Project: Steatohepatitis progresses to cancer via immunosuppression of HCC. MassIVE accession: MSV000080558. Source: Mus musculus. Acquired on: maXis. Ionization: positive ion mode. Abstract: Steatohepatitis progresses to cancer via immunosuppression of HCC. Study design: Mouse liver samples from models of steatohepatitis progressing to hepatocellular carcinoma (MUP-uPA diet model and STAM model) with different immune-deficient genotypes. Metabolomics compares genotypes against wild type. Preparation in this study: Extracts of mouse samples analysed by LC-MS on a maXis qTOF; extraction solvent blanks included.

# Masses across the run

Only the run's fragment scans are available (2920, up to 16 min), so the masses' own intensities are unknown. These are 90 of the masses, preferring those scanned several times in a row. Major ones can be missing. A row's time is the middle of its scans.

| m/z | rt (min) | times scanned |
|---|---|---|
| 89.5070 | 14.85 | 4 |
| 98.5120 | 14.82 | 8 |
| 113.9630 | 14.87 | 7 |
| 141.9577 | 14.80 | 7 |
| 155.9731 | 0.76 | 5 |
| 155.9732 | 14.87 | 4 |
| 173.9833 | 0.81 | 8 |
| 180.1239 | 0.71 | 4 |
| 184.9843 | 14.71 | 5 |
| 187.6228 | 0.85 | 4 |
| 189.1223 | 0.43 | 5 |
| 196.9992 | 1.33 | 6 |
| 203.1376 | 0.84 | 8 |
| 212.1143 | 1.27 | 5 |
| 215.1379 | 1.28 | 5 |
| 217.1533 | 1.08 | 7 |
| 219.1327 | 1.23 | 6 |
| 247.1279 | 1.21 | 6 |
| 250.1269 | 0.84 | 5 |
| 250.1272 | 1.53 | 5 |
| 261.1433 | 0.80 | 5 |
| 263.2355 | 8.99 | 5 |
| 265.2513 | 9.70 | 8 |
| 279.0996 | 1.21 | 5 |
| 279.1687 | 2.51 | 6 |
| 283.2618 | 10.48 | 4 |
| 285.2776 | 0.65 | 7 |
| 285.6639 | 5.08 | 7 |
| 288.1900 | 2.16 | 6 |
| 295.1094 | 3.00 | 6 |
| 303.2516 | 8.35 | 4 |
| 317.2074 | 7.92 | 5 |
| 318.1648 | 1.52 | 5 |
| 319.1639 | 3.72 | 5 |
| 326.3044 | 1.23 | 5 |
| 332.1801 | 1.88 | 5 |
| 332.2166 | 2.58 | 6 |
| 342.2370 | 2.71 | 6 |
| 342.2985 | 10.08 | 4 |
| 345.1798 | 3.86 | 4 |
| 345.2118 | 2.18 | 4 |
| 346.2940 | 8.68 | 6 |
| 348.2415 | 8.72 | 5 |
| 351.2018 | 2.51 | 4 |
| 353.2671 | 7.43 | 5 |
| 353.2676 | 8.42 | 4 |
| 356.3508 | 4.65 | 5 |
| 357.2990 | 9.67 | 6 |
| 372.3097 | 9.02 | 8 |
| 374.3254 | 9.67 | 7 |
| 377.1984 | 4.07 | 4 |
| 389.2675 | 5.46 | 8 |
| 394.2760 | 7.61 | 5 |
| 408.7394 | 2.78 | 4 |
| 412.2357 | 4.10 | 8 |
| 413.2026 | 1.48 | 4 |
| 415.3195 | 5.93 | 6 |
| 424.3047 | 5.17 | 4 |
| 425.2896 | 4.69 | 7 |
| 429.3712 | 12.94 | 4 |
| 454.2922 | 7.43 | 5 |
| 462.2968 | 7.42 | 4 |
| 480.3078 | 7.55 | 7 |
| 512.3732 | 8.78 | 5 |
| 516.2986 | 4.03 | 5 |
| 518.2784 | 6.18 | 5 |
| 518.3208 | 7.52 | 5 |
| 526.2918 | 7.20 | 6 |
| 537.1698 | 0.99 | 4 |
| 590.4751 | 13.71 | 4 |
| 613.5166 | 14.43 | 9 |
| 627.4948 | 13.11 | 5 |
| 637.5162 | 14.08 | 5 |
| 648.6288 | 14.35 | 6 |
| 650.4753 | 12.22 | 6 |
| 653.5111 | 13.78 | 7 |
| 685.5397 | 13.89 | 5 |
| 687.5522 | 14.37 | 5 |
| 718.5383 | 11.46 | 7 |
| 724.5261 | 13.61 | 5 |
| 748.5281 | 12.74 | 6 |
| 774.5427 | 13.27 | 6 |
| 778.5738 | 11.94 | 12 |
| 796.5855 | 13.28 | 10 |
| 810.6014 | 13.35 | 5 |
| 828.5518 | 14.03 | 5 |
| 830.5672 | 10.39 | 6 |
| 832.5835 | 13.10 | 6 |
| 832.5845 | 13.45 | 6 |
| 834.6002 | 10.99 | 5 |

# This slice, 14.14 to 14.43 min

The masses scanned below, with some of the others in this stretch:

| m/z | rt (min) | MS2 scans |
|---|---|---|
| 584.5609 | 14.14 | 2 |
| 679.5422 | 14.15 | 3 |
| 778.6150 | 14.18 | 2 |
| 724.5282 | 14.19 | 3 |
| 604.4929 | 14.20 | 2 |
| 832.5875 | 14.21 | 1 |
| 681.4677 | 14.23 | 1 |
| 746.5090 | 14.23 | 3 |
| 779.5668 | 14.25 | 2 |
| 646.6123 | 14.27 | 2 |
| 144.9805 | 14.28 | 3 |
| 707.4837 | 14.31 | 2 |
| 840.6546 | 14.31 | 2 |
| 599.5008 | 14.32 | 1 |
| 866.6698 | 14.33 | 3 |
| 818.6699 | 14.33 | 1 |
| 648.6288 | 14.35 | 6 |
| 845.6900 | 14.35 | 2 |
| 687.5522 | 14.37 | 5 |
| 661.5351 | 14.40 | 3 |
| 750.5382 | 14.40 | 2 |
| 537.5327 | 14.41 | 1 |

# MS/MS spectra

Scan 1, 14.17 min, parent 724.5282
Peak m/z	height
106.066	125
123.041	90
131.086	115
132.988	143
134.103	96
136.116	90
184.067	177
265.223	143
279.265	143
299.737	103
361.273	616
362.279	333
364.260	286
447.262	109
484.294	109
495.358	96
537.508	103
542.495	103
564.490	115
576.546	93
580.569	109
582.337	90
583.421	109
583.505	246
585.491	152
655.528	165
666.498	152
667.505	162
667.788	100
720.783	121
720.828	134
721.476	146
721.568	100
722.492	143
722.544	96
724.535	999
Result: Losses from the precursor: C2H8NO4P to 583.505. Fragments with one fitting formula: 131.086 C10H11+. No confident formula. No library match.

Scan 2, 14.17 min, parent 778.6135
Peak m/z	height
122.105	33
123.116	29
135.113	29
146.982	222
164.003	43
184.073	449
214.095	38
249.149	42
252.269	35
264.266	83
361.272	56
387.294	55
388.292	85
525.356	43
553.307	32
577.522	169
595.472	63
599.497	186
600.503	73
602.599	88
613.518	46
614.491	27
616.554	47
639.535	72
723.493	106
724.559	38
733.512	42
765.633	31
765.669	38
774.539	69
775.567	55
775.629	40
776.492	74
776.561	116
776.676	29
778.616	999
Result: Losses from the precursor: C6H10O5 to 616.554. Fragments with one fitting formula: 123.116 C9H15+. No confident formula. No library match.

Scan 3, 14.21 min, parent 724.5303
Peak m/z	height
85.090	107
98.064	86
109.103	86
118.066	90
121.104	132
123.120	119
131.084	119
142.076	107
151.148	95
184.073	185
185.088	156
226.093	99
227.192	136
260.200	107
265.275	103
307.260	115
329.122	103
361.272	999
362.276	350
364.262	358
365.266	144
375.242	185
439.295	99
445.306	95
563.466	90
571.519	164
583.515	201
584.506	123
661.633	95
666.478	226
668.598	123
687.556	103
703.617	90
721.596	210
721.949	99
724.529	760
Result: Tentative composition C41H75NO7P+. (p = 0.75). Class: Glycerophospholipids.
Annotated peaks:
- 118.066 = C8H8N+
- 131.084 = C10H11+
- 151.148 = C11H19+
- 184.073 = C5H15NO4P+
- 260.200 = C17H26NO+
- 307.260 = C20H35O2+
- 361.272 = C23H37O3+
- 439.295 = C25H44O4P+
- 445.306 = C24H46O5P+
- 571.519 = C35H72O3P+ (loss of C6H3NO4)
- 666.478 = C38H69NO6P+ (loss of C3H6O)
- 724.529 = C41H75NO7P+ (precursor)

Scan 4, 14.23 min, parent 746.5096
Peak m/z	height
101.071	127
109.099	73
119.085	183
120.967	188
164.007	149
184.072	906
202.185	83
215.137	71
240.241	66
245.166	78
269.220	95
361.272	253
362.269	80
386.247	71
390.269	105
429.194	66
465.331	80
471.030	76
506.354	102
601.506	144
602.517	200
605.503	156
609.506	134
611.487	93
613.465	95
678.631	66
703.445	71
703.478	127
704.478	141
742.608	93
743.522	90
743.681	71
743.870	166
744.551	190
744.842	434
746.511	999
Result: Tentative composition C41H74NNaO7P+. Another ion of the same compound would help confirm this. (p = 0.88).
Annotated peaks:
- 119.085 = C9H11+
- 120.967 = C2H2O4P+
- 164.007 = C2H8NNaO4P+
- 362.269 = C22H36NO3+
- 390.269 = C18H42NNaO4P+
- 746.511 = C41H74NNaO7P+ (precursor)

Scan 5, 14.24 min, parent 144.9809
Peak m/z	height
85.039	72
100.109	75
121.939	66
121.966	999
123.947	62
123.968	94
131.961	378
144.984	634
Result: Likely inorganic or metal-containing ion. This scan alone may not settle the call. (p = 0.78)

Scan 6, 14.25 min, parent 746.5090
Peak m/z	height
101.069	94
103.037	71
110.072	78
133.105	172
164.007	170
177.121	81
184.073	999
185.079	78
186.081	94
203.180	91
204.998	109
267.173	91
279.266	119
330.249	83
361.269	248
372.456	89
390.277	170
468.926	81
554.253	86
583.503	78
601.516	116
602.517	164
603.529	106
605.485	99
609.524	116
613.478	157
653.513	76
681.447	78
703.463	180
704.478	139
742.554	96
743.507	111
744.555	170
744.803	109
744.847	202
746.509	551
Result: Tentative composition C41H74NNaO7P+. Another ion of the same compound would help confirm this. (p = 0.88).
Annotated peaks:
- 164.007 = C2H8NNaO4P+
- 203.180 = C15H23+
- 267.173 = C19H23O+
- 605.485 = C39H66NaO3+ (loss of C2H8NO4P)
- 609.524 = C39H70NaO3+ (loss of C2H4NO4P)
- 703.463 = C39H69NaO7P+ (loss of C2H5N)
- 746.509 = C41H74NNaO7P+ (precursor)

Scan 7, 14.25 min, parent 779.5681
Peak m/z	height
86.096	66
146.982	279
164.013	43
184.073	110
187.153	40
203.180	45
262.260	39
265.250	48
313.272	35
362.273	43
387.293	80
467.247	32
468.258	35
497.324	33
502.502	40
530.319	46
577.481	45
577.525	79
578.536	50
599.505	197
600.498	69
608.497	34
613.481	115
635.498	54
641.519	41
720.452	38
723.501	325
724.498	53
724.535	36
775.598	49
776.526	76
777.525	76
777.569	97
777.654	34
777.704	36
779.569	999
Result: Losses from the precursor: C4H8 to 723.501, C6H12O6 to 599.505. Fragments with one fitting formula: 86.096 C5H12N+. No confident formula. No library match.

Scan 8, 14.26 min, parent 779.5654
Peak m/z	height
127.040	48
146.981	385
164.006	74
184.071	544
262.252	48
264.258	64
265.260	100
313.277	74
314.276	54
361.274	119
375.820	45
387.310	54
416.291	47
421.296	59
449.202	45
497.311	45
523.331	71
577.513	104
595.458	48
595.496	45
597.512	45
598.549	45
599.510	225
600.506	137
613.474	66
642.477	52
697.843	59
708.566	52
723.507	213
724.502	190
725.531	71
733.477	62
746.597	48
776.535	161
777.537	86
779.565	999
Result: Losses from the precursor: 3 H2O to 725.531, C4H8 to 723.507. No confident formula. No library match.

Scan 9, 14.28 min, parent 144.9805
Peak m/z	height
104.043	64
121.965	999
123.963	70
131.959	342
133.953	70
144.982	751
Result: Likely inorganic or metal-containing ion. This scan alone may not settle the call. (p = 0.77)

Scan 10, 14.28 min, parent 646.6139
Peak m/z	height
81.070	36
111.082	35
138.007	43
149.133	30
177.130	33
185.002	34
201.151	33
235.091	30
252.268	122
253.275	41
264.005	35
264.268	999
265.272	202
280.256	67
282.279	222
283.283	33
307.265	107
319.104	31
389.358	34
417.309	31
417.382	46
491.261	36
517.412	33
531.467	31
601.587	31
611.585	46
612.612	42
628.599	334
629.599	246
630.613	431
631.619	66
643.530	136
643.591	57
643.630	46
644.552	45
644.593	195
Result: The fragments point to ceramide: Cer 18:1;O2/24:2, C42H79NO3, [M+H]+. Double-bond positions are not determined.
Annotated peaks:
- 252.268 = C17H34N+
- 264.268 = C18H34N+
- 282.279 = C18H36NO+
- 307.265 = C20H35O2+
- 628.599 = C42H78NO2+ (loss of H2O)

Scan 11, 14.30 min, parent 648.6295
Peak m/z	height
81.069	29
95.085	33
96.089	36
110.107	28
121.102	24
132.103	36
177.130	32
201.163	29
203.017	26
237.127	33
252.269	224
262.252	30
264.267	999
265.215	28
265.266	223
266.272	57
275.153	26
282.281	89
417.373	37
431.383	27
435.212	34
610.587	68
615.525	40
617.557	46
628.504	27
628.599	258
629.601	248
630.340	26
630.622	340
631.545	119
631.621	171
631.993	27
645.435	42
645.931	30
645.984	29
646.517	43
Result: Cer 18:1;O2/24:1, C42H81NO3, [M+H]+; ceramide by its class-specific fragments. Double-bond positions are not determined.
Annotated peaks:
- 252.269 = C17H34N+
- 264.267 = C18H34N+

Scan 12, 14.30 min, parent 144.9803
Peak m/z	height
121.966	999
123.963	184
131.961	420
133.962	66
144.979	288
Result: Likely inorganic or metal-containing ion. This scan alone may not settle the call. (p = 0.70)

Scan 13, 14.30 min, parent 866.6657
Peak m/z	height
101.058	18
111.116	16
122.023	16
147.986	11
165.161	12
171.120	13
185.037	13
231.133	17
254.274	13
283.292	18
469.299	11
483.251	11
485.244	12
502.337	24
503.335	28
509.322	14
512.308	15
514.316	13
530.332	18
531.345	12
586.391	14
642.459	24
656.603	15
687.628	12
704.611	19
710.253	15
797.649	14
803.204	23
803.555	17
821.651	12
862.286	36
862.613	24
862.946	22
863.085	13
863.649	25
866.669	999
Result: Tentative composition C48H93NNaO10+. Another ion of the same compound would help confirm this. (p = 0.87).
Annotated peaks:
- 101.058 = C5H9O2+
- 111.116 = C8H15+
- 122.023 = C6H4NO2+
- 231.133 = C13H20NaO2+
- 469.299 = C22H45O10+
- 483.251 = C23H40NaO9+
- 531.345 = C26H52NaO9+
- 642.459 = C35H64NO9+
- 704.611 = C42H83NNaO5+ (loss of C6H10O5)
- 821.651 = C47H90NaO9+ (loss of CH3NO)
- 866.669 = C48H93NNaO10+ (precursor)

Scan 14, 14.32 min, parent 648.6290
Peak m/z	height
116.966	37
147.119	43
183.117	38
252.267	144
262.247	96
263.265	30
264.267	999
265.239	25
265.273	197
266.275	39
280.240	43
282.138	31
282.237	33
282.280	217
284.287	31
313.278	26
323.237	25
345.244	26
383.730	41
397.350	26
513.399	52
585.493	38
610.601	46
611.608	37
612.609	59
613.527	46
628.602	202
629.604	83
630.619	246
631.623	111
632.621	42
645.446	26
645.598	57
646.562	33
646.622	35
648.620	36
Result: Fragments are those of a ceramide. Mass fits Cer 18:1;O2/24:1, C42H81NO3, as [M+H]+.
Annotated peaks:
- 252.267 = C17H34N+
- 264.267 = C18H34N+
- 282.280 = C18H36NO+
- 612.609 = C42H78NO+ (loss of 2 H2O)
- 630.619 = C42H80NO2+ (loss of H2O)
- 648.620 = C42H82NO3+ (precursor)

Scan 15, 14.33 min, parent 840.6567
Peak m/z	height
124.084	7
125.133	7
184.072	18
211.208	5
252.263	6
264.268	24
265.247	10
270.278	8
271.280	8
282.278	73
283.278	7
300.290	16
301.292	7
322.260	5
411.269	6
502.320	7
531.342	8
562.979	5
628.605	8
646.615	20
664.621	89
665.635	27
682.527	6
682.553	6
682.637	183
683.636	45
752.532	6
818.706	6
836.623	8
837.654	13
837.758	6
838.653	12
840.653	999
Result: Tentatively the lipid HexCer 42:3;O4 (C48H89NO10, [M+H]+). This scan alone may not settle the call. (p = 0.54).
Annotated peaks:
- 264.268 = C18H34N+
- 270.278 = C17H36NO+
- 282.278 = C18H36NO+
- 300.290 = C18H38NO2+
- 628.605 = C42H78NO2+
- 646.615 = C42H80NO3+ (loss of C6H10O7)
- 664.621 = C42H82NO4+ (loss of C6H8O6)
- 665.635 = C43H85O4+ (loss of C5H5NO6)
- 682.637 = C42H84NO5+ (loss of C6H6O5)
- 683.636 = C46H83O3+ (loss of C2H7NO7)
- 840.653 = C48H90NO10+ (precursor)

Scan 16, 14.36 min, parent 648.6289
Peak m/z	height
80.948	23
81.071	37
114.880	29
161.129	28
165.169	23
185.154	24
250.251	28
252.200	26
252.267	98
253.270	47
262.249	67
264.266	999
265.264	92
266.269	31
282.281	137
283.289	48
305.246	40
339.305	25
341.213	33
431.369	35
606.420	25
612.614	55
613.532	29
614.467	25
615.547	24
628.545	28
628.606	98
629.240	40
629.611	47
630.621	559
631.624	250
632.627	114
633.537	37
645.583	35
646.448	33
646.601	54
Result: Level 3: Cer 18:1;O2/24:1 | C42H81NO3 | [M+H]+.
Annotated peaks:
- 252.267 = C17H34N+
- 264.266 = C18H34N+
- 282.281 = C18H36NO+
- 630.621 = C42H80NO2+ (loss of H2O)

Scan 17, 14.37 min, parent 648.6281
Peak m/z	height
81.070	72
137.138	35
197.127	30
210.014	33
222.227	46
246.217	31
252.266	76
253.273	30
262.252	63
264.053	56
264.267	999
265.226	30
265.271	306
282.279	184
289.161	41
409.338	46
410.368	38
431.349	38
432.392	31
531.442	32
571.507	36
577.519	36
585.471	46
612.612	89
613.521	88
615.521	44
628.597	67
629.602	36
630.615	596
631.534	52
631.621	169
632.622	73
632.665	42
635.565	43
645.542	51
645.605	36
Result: Fragments are those of a ceramide. Mass fits Cer 18:1;O2/24:1, C42H81NO3, as [M+H]+.
Annotated peaks:
- 81.070 = C6H9+
- 252.266 = C17H34N+
- 262.252 = C18H32N+
- 264.267 = C18H34N+
- 282.279 = C18H36NO+
- 630.615 = C42H80NO2+ (loss of H2O)

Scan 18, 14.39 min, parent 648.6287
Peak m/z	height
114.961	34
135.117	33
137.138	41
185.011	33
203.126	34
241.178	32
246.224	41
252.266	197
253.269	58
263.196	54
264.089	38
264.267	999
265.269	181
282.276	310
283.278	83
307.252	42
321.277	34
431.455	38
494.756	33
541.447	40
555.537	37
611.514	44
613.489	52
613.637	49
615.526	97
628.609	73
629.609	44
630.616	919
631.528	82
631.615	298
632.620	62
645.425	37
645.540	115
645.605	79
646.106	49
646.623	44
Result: Lipid: Cer 18:1;O2/24:1 (C42H81NO3, [M+H]+). Double-bond positions are not determined.
Annotated peaks:
- 252.266 = C17H34N+
- 264.267 = C18H34N+
- 282.276 = C18H36NO+
- 630.616 = C42H80NO2+ (loss of H2O)

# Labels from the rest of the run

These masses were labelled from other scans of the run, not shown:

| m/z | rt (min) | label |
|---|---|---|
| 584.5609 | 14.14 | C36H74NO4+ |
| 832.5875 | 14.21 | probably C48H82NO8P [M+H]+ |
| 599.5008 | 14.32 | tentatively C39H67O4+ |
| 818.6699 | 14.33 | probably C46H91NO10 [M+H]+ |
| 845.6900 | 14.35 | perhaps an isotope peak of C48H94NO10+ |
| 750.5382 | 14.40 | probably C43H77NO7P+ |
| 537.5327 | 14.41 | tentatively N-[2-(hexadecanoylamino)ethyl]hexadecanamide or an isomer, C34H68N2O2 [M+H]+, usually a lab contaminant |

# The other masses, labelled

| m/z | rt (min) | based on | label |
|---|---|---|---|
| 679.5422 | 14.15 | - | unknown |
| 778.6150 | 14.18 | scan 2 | unknown |
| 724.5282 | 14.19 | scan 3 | tentatively C41H75NO7P+ |
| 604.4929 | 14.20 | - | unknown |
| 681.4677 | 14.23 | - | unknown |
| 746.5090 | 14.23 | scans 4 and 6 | tentatively C41H74NNaO7P+ |
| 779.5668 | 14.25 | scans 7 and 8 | unknown |
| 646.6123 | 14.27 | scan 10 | Cer 18:1;O2/24:2, C42H79NO3 [M+H]+ |
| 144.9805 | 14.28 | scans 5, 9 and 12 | probably an inorganic or metal-containing ion |
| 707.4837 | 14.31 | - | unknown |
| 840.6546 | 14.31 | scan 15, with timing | tentatively HexCer 42:3;O4, C48H89NO10 [M+H]+, though it may just be [M+Na]+ of the molecule that gives 818.6699 (C46H91NO10) |
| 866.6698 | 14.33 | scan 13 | tentatively C48H93NNaO10+ |
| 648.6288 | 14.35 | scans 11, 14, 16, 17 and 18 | Cer 18:1;O2/24:1, C42H81NO3 [M+H]+ |
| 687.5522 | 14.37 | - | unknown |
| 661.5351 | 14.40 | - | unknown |